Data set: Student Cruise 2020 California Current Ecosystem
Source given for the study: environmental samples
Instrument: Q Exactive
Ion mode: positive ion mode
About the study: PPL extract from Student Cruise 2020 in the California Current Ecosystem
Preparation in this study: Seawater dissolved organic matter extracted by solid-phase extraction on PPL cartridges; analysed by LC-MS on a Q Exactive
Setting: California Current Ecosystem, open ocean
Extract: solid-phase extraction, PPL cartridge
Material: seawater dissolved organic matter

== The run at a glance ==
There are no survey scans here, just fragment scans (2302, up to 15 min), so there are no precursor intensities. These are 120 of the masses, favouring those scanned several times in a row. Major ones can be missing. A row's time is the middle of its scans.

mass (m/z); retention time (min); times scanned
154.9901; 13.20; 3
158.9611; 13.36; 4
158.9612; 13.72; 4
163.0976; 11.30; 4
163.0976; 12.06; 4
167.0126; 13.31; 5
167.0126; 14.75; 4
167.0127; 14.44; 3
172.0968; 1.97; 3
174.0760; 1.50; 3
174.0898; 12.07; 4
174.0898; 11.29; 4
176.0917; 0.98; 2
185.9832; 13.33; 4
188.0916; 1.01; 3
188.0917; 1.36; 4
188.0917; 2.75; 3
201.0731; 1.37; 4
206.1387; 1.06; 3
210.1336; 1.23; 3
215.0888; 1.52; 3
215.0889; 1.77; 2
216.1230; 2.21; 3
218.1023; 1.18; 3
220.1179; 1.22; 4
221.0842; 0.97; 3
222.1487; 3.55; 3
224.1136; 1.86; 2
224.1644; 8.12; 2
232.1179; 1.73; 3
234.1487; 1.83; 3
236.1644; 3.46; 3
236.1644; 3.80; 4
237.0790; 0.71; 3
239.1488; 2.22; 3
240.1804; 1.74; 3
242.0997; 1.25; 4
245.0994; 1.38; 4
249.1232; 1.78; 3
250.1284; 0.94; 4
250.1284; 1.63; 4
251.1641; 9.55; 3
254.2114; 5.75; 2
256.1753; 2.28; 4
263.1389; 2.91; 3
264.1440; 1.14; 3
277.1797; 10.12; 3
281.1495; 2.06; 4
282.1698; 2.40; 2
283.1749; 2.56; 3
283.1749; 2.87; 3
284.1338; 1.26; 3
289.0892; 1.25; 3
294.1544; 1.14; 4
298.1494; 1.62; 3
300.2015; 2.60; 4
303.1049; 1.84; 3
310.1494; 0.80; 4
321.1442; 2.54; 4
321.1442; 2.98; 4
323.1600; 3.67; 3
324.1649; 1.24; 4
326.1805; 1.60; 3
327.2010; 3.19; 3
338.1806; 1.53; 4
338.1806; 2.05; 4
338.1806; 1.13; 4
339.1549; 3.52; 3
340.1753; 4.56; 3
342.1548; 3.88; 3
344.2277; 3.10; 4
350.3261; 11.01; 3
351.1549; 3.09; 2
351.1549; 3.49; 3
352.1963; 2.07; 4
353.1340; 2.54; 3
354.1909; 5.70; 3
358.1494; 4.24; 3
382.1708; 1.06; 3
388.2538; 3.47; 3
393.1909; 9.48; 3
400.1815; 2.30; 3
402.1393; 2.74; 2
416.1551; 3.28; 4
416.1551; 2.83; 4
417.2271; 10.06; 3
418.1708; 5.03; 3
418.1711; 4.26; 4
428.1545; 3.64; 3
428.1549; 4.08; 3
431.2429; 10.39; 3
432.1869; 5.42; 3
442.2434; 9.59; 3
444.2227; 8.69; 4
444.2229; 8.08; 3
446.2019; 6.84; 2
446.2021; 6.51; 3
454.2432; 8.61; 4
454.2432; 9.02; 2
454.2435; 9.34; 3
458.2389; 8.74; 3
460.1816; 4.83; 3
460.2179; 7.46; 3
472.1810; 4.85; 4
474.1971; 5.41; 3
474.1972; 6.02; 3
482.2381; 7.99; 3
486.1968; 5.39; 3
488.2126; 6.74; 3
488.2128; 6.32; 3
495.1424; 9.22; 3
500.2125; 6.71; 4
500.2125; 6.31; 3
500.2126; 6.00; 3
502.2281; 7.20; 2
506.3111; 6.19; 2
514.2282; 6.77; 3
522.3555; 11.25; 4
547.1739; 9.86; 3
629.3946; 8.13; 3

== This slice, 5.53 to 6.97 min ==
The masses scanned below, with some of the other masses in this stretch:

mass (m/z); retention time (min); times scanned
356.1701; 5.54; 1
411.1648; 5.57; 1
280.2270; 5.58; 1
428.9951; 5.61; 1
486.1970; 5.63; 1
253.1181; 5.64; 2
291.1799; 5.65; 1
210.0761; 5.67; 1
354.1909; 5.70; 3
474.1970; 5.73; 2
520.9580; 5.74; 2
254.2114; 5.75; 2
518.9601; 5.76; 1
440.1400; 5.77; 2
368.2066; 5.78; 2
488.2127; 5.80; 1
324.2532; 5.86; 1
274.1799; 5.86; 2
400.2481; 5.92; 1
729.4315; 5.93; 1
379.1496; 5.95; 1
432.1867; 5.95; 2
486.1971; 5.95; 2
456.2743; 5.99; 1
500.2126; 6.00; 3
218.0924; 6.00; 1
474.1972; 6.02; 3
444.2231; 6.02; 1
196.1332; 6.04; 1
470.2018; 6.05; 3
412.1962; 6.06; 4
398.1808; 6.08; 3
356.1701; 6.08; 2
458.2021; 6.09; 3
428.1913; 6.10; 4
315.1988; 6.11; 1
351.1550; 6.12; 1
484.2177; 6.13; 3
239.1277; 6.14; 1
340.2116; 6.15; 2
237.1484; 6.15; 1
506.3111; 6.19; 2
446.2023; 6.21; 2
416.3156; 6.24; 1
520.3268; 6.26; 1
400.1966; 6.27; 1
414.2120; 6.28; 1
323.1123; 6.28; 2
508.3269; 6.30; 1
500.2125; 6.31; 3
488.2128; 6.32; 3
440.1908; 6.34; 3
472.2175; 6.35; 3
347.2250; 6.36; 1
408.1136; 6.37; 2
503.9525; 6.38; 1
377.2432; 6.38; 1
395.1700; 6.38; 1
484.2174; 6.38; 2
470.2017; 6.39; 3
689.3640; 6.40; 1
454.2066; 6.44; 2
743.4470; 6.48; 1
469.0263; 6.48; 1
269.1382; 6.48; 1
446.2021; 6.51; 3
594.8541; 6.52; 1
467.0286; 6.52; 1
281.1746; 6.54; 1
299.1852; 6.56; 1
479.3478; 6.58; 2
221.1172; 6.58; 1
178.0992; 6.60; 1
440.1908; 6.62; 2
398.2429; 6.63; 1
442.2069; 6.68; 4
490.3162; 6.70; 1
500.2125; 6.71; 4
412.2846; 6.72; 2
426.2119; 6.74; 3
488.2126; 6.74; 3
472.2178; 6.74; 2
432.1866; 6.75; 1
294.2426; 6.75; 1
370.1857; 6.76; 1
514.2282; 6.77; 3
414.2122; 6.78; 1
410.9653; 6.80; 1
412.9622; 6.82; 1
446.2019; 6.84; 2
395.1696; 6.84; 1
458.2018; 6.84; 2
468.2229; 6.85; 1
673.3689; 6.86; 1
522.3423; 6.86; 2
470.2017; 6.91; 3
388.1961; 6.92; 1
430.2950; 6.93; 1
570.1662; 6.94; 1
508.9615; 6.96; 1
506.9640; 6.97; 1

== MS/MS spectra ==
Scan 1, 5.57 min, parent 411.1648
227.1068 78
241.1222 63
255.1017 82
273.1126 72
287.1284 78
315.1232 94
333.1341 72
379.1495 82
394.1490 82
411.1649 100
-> Likely formula C20H26O9 ([M+H]+, ion C20H27O9+). Confidence 0.89.
Peak formulas, by exact mass:
- 411.1649 = C20H27O9+ precursor
- 333.1341 = C18H21O6+
- 315.1232 = C18H19O5+
- 287.1284 = C17H19O4+
- 273.1126 = C16H17O4+
- 241.1222 = C16H17O2+
- 227.1068 = C15H15O2+

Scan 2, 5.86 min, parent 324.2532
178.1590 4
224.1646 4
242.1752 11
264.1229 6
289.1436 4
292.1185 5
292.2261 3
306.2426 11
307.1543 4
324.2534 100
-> Ion formula C19H34NO3+; adduct and structure open.

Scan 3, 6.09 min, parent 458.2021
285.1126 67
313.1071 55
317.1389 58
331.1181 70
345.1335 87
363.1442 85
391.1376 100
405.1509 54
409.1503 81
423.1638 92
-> Likely formula C21H28O10 ([M+NH4]+, ion C21H32NO10+). Confidence 0.97.
Peak formulas, by exact mass:
- 409.1503 = C20H25O9+
- 363.1442 = C19H23O7+
- 345.1335 = C19H21O6+
- 331.1181 = C18H19O6+
- 317.1389 = C18H21O5+
- 313.1071 = C18H17O5+

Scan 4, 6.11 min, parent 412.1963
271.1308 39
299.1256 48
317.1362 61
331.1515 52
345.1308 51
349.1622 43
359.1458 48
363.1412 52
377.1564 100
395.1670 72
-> Ion formula C20H30NO8+; adduct and structure open. This scan alone may not settle the call.

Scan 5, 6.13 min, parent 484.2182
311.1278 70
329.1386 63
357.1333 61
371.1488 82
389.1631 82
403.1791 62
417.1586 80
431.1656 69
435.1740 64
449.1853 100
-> Ion formula C23H34NO10+; adduct and structure open.

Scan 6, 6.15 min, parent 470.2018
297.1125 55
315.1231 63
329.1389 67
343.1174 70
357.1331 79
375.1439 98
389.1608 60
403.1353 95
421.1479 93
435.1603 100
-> Likely formula C22H28O10 ([M+NH4]+, ion C22H32NO10+). Confidence 0.98.
Peak formulas, by exact mass:
- 389.1608 = C21H25O7+
- 375.1439 = C20H23O7+
- 357.1331 = C20H21O6+
- 343.1174 = C19H19O6+
- 329.1389 = C19H21O5+

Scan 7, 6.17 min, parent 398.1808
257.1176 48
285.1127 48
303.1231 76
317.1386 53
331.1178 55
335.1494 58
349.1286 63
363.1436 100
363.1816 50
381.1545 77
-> Ion formula C19H28NO8+; adduct and structure open. Confidence 1.00.
Peak formulas, by exact mass:
- 381.1545 = C19H25O8+
- 349.1286 = C18H21O7+
- 335.1494 = C18H23O6+
- 331.1178 = C18H19O6+
- 317.1386 = C18H21O5+
- 303.1231 = C17H19O5+
- 285.1127 = C17H17O4+
- 257.1176 = C16H17O3+

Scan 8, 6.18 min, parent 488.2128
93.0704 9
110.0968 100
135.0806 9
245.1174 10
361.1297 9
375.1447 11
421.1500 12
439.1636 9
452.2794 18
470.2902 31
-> Ion formula probably C22H34NO11+. Confidence 0.64.
Peak formulas, by exact mass:
- 421.1500 = C21H25O9+
- 375.1447 = C20H23O7+
- 361.1297 = C19H21O7+
- 245.1174 = C15H17O3+
- 135.0806 = C9H11O+
- 93.0704 = C7H9+

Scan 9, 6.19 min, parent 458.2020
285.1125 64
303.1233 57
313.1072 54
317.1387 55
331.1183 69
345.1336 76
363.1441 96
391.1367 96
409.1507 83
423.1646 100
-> Likely formula C21H28O10 ([M+NH4]+, ion C21H32NO10+). Confidence 0.98.
Peak formulas, by exact mass:
- 409.1507 = C20H25O9+
- 363.1441 = C19H23O7+
- 345.1336 = C19H21O6+
- 331.1183 = C18H19O6+
- 317.1387 = C18H21O5+
- 313.1072 = C18H17O5+

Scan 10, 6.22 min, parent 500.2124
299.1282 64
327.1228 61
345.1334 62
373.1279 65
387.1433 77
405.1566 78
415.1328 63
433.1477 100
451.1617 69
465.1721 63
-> Likely formula C23H30O11 ([M+NH4]+, ion C23H34NO11+).

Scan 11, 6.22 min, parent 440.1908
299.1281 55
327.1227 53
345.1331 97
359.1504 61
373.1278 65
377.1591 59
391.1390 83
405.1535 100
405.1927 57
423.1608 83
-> Ion formula C21H30NO9+; adduct and structure open. Confidence 0.99.
Peak formulas, by exact mass:
- 391.1390 = C20H23O8+
- 359.1504 = C20H23O6+
- 345.1331 = C19H21O6+
- 327.1227 = C19H19O5+
- 299.1281 = C18H19O4+

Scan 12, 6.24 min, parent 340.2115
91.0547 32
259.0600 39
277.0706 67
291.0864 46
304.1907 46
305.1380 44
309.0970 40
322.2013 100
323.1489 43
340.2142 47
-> Ion formula C18H30NO5+; adduct and structure open. Confidence 0.99.
Peak formulas, by exact mass:
- 340.2142 = C18H30NO5+ precursor
- 322.2013 = C18H28NO4+
- 304.1907 = C18H26NO3+
- 91.0547 = C7H7+

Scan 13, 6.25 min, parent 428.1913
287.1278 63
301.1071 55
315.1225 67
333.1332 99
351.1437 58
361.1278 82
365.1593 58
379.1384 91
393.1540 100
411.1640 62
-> Likely formula C20H26O9 ([M+NH4]+, ion C20H30NO9+). Confidence 0.94.
Peak formulas, by exact mass:
- 365.1593 = C19H25O7+
- 351.1437 = C18H23O7+
- 333.1332 = C18H21O6+
- 301.1071 = C17H17O5+
- 287.1278 = C17H19O4+

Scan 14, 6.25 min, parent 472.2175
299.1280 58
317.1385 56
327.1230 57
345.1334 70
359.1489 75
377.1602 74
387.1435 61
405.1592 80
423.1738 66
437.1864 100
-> Likely formula C22H30O10 ([M+NH4]+, ion C22H34NO10+).

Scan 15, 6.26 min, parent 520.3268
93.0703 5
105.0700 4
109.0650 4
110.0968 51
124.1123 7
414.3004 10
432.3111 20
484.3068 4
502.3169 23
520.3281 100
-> Ion formula C29H46NO7+; adduct and structure open. Confidence 0.98.
Peak formulas, by exact mass:
- 520.3281 = C29H46NO7+ precursor
- 502.3169 = C29H44NO6+
- 484.3068 = C29H42NO5+
- 432.3111 = C26H42NO4+
- 414.3004 = C26H40NO3+
- 124.1123 = C8H14N+
- 110.0968 = C7H12N+
- 109.0650 = C7H9O+
- 105.0700 = C8H9+
- 93.0703 = C7H9+

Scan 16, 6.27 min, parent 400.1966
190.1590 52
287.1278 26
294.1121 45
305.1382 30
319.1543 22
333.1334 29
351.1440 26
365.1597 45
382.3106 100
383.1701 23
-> Ion formula C19H30NO8+; adduct and structure open. This scan alone may not settle the call. Confidence 0.92.
Peak formulas, by exact mass:
- 383.1701 = C19H27O8+
- 365.1597 = C19H25O7+
- 351.1440 = C18H23O7+
- 333.1334 = C18H21O6+
- 319.1543 = C18H23O5+
- 305.1382 = C17H21O5+
- 287.1278 = C17H19O4+
- 190.1590 = C13H20N+

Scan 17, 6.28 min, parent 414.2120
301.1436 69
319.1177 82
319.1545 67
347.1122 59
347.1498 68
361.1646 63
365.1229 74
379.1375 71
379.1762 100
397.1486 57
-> Likely formula C20H28O8 ([M+NH4]+, ion C20H32NO8+). Confidence 0.99.
Peak formulas, by exact mass:
- 379.1762 = C20H27O7+
- 361.1646 = C20H25O6+
- 347.1498 = C19H23O6+
- 319.1545 = C18H23O5+
- 319.1177 = C17H19O6+
- 301.1436 = C18H21O4+

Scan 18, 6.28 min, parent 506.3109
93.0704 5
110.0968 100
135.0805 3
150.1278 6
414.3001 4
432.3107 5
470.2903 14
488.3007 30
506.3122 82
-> Ion formula probably C28H44NO7+. Confidence 0.86.
Peak formulas, by exact mass:
- 506.3122 = C28H44NO7+ precursor
- 488.3007 = C28H42NO6+
- 470.2903 = C28H40NO5+
- 432.3107 = C26H42NO4+
- 414.3001 = C26H40NO3+
- 150.1278 = C10H16N+
- 110.0968 = C7H12N+
- 93.0704 = C7H9+

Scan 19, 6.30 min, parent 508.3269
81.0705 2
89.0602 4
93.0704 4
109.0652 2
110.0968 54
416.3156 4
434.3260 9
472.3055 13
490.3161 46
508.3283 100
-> Ion formula C28H46NO7+; adduct and structure open. Confidence 1.00.
Peak formulas, by exact mass:
- 508.3283 = C28H46NO7+ precursor
- 490.3161 = C28H44NO6+
- 472.3055 = C28H42NO5+
- 110.0968 = C7H12N+
- 109.0652 = C7H9O+
- 93.0704 = C7H9+
- 81.0705 = C6H9+

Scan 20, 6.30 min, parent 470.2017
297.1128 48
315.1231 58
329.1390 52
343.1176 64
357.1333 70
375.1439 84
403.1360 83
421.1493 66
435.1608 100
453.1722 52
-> Likely formula C22H28O10 ([M+NH4]+, ion C22H32NO10+). Confidence 0.98.
Peak formulas, by exact mass:
- 421.1493 = C21H25O9+
- 375.1439 = C20H23O7+
- 357.1333 = C20H21O6+
- 343.1176 = C19H19O6+
- 329.1390 = C19H21O5+

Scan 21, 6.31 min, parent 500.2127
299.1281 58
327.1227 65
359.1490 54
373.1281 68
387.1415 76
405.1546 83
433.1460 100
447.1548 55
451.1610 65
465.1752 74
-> Likely formula C23H30O11 ([M+NH4]+, ion C23H34NO11+). Confidence 0.95.
Peak formulas, by exact mass:
- 465.1752 = C23H29O10+
- 451.1610 = C22H27O10+
- 405.1546 = C21H25O8+
- 373.1281 = C20H21O7+
- 359.1490 = C20H23O6+

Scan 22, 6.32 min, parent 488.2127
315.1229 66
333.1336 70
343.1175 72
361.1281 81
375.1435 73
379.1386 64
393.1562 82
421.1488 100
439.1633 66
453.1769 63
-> Likely formula C22H30O11 ([M+NH4]+, ion C22H34NO11+).

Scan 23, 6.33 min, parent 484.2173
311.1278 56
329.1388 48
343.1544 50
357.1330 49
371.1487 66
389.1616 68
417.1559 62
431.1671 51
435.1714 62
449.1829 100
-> Ion formula C23H34NO10+; adduct and structure open. Confidence 1.00.
Peak formulas, by exact mass:
- 449.1829 = C23H29O9+
- 417.1559 = C22H25O8+
- 389.1616 = C21H25O7+
- 371.1487 = C21H23O6+
- 343.1544 = C20H23O5+

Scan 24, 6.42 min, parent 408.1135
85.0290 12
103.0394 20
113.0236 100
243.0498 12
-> Ion formula C15H22NO12+; adduct and structure open. Confidence 0.98.
Peak formulas, by exact mass:
- 243.0498 = C10H11O7+
- 113.0236 = C5H5O3+
- 103.0394 = C4H7O3+
- 85.0290 = C4H5O2+

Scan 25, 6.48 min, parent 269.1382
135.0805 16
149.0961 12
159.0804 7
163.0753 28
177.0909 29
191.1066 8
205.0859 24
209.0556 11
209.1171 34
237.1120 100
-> Likely formula C14H20O5 ([M+H]+, ion C14H21O5+). Confidence 0.96.
Peak formulas, by exact mass:
- 237.1120 = C13H17O4+
- 209.1171 = C12H17O3+
- 205.0859 = C12H13O3+
- 191.1066 = C12H15O2+
- 177.0909 = C11H13O2+
- 163.0753 = C10H11O2+
- 159.0804 = C11H11O+
- 149.0961 = C10H13O+
- 135.0805 = C9H11O+

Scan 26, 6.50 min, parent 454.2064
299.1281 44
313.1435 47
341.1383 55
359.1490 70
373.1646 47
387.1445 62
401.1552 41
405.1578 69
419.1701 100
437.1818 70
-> Likely formula C22H28O9 ([M+NH4]+, ion C22H32NO9+). Confidence 0.98.
Peak formulas, by exact mass:
- 437.1818 = C22H29O9+
- 419.1701 = C22H27O8+
- 387.1445 = C21H23O7+
- 373.1646 = C21H25O6+
- 359.1490 = C20H23O6+
- 341.1383 = C20H21O5+
- 313.1435 = C19H21O4+

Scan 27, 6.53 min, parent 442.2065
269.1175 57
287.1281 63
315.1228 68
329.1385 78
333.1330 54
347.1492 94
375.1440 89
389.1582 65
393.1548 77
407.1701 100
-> Likely formula C21H28O9 ([M+NH4]+, ion C21H32NO9+). Confidence 0.99.
Peak formulas, by exact mass:
- 407.1701 = C21H27O8+
- 393.1548 = C20H25O8+
- 375.1440 = C20H23O7+
- 347.1492 = C19H23O6+
- 329.1385 = C19H21O5+
- 315.1228 = C18H19O5+

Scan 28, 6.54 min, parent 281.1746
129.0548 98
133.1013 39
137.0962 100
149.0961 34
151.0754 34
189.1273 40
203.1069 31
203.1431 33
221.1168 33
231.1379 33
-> Ion formula C16H25O4+; adduct and structure open. Confidence 1.00.
Peak formulas, by exact mass:
- 231.1379 = C15H19O2+
- 203.1431 = C14H19O+
- 203.1069 = C13H15O2+
- 189.1273 = C13H17O+
- 151.0754 = C9H11O2+
- 149.0961 = C10H13O+
- 137.0962 = C9H13O+
- 133.1013 = C10H13+
- 129.0548 = C6H9O3+

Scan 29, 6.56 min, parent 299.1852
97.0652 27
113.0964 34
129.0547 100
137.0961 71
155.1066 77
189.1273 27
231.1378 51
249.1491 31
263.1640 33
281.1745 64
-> Ion formula C16H27O5+; adduct and structure open. Confidence 1.00.
Peak formulas, by exact mass:
- 263.1640 = C16H23O3+
- 249.1491 = C15H21O3+
- 231.1378 = C15H19O2+
- 189.1273 = C13H17O+
- 155.1066 = C9H15O2+
- 137.0961 = C9H13O+
- 129.0547 = C6H9O3+
- 113.0964 = C7H13O+
- 97.0652 = C6H9O+

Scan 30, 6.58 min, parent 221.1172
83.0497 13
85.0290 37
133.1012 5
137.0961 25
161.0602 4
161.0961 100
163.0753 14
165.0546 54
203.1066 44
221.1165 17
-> Ion formula C13H17O3+; adduct and structure open. Confidence 1.00.
Peak formulas, by exact mass:
- 221.1165 = C13H17O3+ precursor
- 203.1066 = C13H15O2+
- 165.0546 = C9H9O3+
- 163.0753 = C10H11O2+
- 161.0961 = C11H13O+
- 161.0602 = C10H9O2+
- 137.0961 = C9H13O+
- 133.1012 = C10H13+
- 85.0290 = C4H5O2+
- 83.0497 = C5H7O+

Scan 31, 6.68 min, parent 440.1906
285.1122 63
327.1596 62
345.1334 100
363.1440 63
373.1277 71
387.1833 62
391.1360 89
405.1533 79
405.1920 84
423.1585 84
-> Likely formula C21H26O9 ([M+NH4]+, ion C21H30NO9+). Confidence 0.96.
Peak formulas, by exact mass:
- 363.1440 = C19H23O7+
- 345.1334 = C19H21O6+
- 327.1596 = C20H23O4+

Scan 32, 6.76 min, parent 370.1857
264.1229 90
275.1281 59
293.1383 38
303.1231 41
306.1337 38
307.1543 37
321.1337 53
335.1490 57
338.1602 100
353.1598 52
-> Ion formula C18H28NO7+; adduct and structure open. Confidence 0.99.
Peak formulas, by exact mass:
- 353.1598 = C18H25O7+
- 338.1602 = C17H24NO6+
- 335.1490 = C18H23O6+
- 321.1337 = C17H21O6+
- 307.1543 = C17H23O5+
- 306.1337 = C16H20NO5+
- 303.1231 = C17H19O5+
- 293.1383 = C16H21O5+
- 275.1281 = C16H19O4+
- 264.1229 = C14H18NO4+

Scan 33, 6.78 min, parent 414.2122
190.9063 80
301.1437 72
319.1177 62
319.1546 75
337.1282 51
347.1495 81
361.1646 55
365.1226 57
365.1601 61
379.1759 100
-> Likely formula C20H28O8 ([M+NH4]+, ion C20H32NO8+). Confidence 0.98.
Peak formulas, by exact mass:
- 379.1759 = C20H27O7+
- 365.1601 = C19H25O7+
- 361.1646 = C20H25O6+
- 347.1495 = C19H23O6+
- 337.1282 = C17H21O7+
- 319.1546 = C18H23O5+
- 319.1177 = C17H19O6+
- 301.1437 = C18H21O4+

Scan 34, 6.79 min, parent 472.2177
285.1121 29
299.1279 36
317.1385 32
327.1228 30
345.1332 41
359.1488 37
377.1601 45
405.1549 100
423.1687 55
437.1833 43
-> Likely formula C22H30O10 ([M+NH4]+, ion C22H34NO10+). Confidence 0.97.
Peak formulas, by exact mass:
- 437.1833 = C22H29O9+
- 405.1549 = C21H25O8+
- 377.1601 = C20H25O7+
- 359.1488 = C20H23O6+
- 345.1332 = C19H21O6+
- 327.1228 = C19H19O5+

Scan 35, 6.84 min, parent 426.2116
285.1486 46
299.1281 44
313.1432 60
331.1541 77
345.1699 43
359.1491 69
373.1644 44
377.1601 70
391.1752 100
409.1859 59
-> Likely formula C21H28O8 ([M+NH4]+, ion C21H32NO8+). Confidence 0.97.
Peak formulas, by exact mass:
- 409.1859 = C21H29O8+
- 391.1752 = C21H27O7+
- 377.1601 = C20H25O7+
- 373.1644 = C21H25O6+
- 359.1491 = C20H23O6+
- 345.1699 = C20H25O5+
- 331.1541 = C19H23O5+
- 299.1281 = C18H19O4+
- 285.1486 = C18H21O3+

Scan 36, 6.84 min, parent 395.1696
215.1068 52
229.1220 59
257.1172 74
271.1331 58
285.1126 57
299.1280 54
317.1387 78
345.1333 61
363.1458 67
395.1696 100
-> Ion formula C20H27O8+; adduct and structure open. Confidence 1.00.
Peak formulas, by exact mass:
- 395.1696 = C20H27O8+ precursor
- 363.1458 = C19H23O7+
- 345.1333 = C19H21O6+
- 317.1387 = C18H21O5+
- 299.1280 = C18H19O4+
- 285.1126 = C17H17O4+
- 271.1331 = C17H19O3+
- 257.1172 = C16H17O3+
- 229.1220 = C15H17O2+
- 215.1068 = C14H15O2+

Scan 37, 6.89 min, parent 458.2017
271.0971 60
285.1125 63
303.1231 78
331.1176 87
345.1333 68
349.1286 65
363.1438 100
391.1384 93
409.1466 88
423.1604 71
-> Likely formula C21H28O10 ([M+NH4]+, ion C21H32NO10+). Confidence 0.97.
Peak formulas, by exact mass:
- 363.1438 = C19H23O7+
- 349.1286 = C18H21O7+
- 345.1333 = C19H21O6+
- 331.1176 = C18H19O6+

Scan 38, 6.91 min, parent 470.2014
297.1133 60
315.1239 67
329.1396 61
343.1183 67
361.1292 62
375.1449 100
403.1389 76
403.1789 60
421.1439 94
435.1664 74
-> Ion formula C22H32NO10+; adduct and structure open. Confidence 1.00.
Peak formulas, by exact mass:
- 435.1664 = C22H27O9+
- 403.1389 = C21H23O8+
- 375.1449 = C20H23O7+
- 361.1292 = C19H21O7+
- 343.1183 = C19H19O6+
- 329.1396 = C19H21O5+

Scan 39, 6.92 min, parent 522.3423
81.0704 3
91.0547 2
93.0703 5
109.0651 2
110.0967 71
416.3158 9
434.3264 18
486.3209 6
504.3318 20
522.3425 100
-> Ion formula C29H48NO7+; adduct and structure open. Confidence 0.99.
Peak formulas, by exact mass:
- 522.3425 = C29H48NO7+ precursor
- 504.3318 = C29H46NO6+
- 434.3264 = C26H44NO4+
- 416.3158 = C26H42NO3+
- 110.0967 = C7H12N+
- 93.0703 = C7H9+

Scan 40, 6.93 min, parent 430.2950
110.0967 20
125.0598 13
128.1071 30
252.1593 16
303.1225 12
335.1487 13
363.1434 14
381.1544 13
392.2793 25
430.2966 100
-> Ion formula C26H40NO4+; adduct and structure open. Confidence 0.99.
Peak formulas, by exact mass:
- 430.2966 = C26H40NO4+ precursor
- 392.2793 = C23H38NO4+
- 252.1593 = C14H22NO3+
- 128.1071 = C7H14NO+
- 125.0598 = C7H9O2+
- 110.0967 = C7H12N+

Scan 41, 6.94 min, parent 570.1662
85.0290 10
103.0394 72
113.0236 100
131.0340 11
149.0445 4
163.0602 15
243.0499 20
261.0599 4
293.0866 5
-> Likely formula C21H28O17 ([M+NH4]+, ion C21H32NO17+). Confidence 0.92. Likely class: Carboxylic acids and derivatives.
Peak formulas, by exact mass:
- 293.0866 = C11H17O9+
- 243.0499 = C10H11O7+
- 163.0602 = C6H11O5+
- 149.0445 = C5H9O5+
- 131.0340 = C5H7O4+
- 113.0236 = C5H5O3+
- 103.0394 = C4H7O3+
- 85.0290 = C4H5O2+

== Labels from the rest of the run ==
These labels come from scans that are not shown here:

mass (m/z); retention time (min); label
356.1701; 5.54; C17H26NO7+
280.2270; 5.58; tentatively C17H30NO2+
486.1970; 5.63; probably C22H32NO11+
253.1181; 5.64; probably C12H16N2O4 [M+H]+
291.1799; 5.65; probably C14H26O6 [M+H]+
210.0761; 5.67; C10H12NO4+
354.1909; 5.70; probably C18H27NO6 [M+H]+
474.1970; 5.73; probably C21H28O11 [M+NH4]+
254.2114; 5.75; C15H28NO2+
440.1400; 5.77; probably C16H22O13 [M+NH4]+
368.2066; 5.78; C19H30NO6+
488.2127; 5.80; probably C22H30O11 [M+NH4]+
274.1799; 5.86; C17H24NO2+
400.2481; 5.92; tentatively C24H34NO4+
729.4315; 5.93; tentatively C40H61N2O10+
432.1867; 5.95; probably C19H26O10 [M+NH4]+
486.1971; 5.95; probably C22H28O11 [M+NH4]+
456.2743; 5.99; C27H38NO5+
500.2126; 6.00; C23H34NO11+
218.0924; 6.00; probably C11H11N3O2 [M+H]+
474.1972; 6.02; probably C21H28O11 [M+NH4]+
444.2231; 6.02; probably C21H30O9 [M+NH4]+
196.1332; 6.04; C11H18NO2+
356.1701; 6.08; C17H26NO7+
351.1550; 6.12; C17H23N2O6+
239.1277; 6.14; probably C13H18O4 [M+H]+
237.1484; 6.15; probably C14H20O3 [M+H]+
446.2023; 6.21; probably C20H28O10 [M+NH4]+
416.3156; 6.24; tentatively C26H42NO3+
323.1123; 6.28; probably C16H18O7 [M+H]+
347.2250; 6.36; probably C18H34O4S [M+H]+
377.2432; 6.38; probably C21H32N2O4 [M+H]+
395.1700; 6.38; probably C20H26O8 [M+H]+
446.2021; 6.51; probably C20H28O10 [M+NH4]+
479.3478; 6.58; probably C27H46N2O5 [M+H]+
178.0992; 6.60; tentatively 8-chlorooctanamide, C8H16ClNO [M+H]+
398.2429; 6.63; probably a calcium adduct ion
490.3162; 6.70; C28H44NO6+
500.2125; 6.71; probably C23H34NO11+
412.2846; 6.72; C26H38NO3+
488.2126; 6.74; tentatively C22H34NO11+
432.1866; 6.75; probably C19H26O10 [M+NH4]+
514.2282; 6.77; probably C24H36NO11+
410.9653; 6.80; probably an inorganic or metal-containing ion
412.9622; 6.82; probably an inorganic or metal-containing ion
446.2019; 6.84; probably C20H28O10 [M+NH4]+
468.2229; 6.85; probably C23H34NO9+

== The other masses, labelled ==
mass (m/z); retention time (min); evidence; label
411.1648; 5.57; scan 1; probably C20H26O9 [M+H]+
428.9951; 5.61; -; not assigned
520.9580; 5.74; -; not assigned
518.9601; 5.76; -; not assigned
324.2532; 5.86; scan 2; probably C19H34NO3+
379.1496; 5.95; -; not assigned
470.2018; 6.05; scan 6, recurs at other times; probably C22H28O10 [M+NH4]+ (perhaps background, or a peak's tail)
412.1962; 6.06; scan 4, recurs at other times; probably C20H30NO8+ (perhaps background, or a peak's tail)
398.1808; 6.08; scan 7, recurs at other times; C19H28NO8+ (perhaps background, or a peak's tail)
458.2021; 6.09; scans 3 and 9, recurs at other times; probably C21H28O10 [M+NH4]+ (perhaps background, or a peak's tail)
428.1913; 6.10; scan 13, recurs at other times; probably C20H26O9 [M+NH4]+ (perhaps background, or a peak's tail)
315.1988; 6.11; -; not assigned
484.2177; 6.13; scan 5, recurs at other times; probably C23H34NO10+ (perhaps background, or a peak's tail)
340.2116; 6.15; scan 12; C18H30NO5+
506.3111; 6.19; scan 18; tentatively C28H44NO7+
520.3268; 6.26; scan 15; C29H46NO7+
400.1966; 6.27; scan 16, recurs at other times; probably C19H30NO8+ (perhaps background, or a peak's tail)
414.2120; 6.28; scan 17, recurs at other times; probably C20H28O8 [M+NH4]+ (perhaps background, or a peak's tail)
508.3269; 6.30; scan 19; C28H46NO7+
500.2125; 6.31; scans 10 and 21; probably C23H30O11 [M+NH4]+
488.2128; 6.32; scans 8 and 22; probably C22H30O11 [M+NH4]+
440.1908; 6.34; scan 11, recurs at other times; C21H30NO9+ (perhaps background, or a peak's tail)
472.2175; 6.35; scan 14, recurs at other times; probably C22H30O10 [M+NH4]+ (perhaps background, or a peak's tail)
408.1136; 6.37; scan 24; C15H22NO12+
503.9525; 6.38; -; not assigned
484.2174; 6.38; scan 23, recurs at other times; C23H34NO10+ (perhaps background, or a peak's tail)
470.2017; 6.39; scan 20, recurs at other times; probably C22H28O10 [M+NH4]+ (perhaps background, or a peak's tail)
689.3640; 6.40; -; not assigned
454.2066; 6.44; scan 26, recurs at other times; probably C22H28O9 [M+NH4]+ (perhaps background, or a peak's tail)
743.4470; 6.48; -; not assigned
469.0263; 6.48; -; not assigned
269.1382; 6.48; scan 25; probably C14H20O5 [M+H]+
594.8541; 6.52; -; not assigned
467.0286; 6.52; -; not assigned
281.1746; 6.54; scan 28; C16H25O4+
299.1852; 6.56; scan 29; C16H27O5+
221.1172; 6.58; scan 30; C13H17O3+
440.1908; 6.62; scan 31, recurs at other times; probably C21H26O9 [M+NH4]+ (perhaps background, or a peak's tail)
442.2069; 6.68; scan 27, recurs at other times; probably C21H28O9 [M+NH4]+ (perhaps background, or a peak's tail)
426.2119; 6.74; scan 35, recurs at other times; probably C21H28O8 [M+NH4]+ (perhaps background, or a peak's tail)
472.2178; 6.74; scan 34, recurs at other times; probably C22H30O10 [M+NH4]+ (perhaps background, or a peak's tail)
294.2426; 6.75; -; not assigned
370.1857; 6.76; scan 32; C18H28NO7+
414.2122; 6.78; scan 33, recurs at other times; probably C20H28O8 [M+NH4]+ (perhaps background, or a peak's tail)
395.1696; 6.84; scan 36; C20H27O8+
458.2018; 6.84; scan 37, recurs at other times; probably C21H28O10 [M+NH4]+ (perhaps background, or a peak's tail)
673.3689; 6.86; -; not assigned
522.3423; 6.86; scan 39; C29H48NO7+
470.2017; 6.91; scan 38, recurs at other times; C22H32NO10+ (perhaps background, or a peak's tail)
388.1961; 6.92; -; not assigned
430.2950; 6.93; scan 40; C26H40NO4+
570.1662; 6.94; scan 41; probably C21H28O17 [M+NH4]+
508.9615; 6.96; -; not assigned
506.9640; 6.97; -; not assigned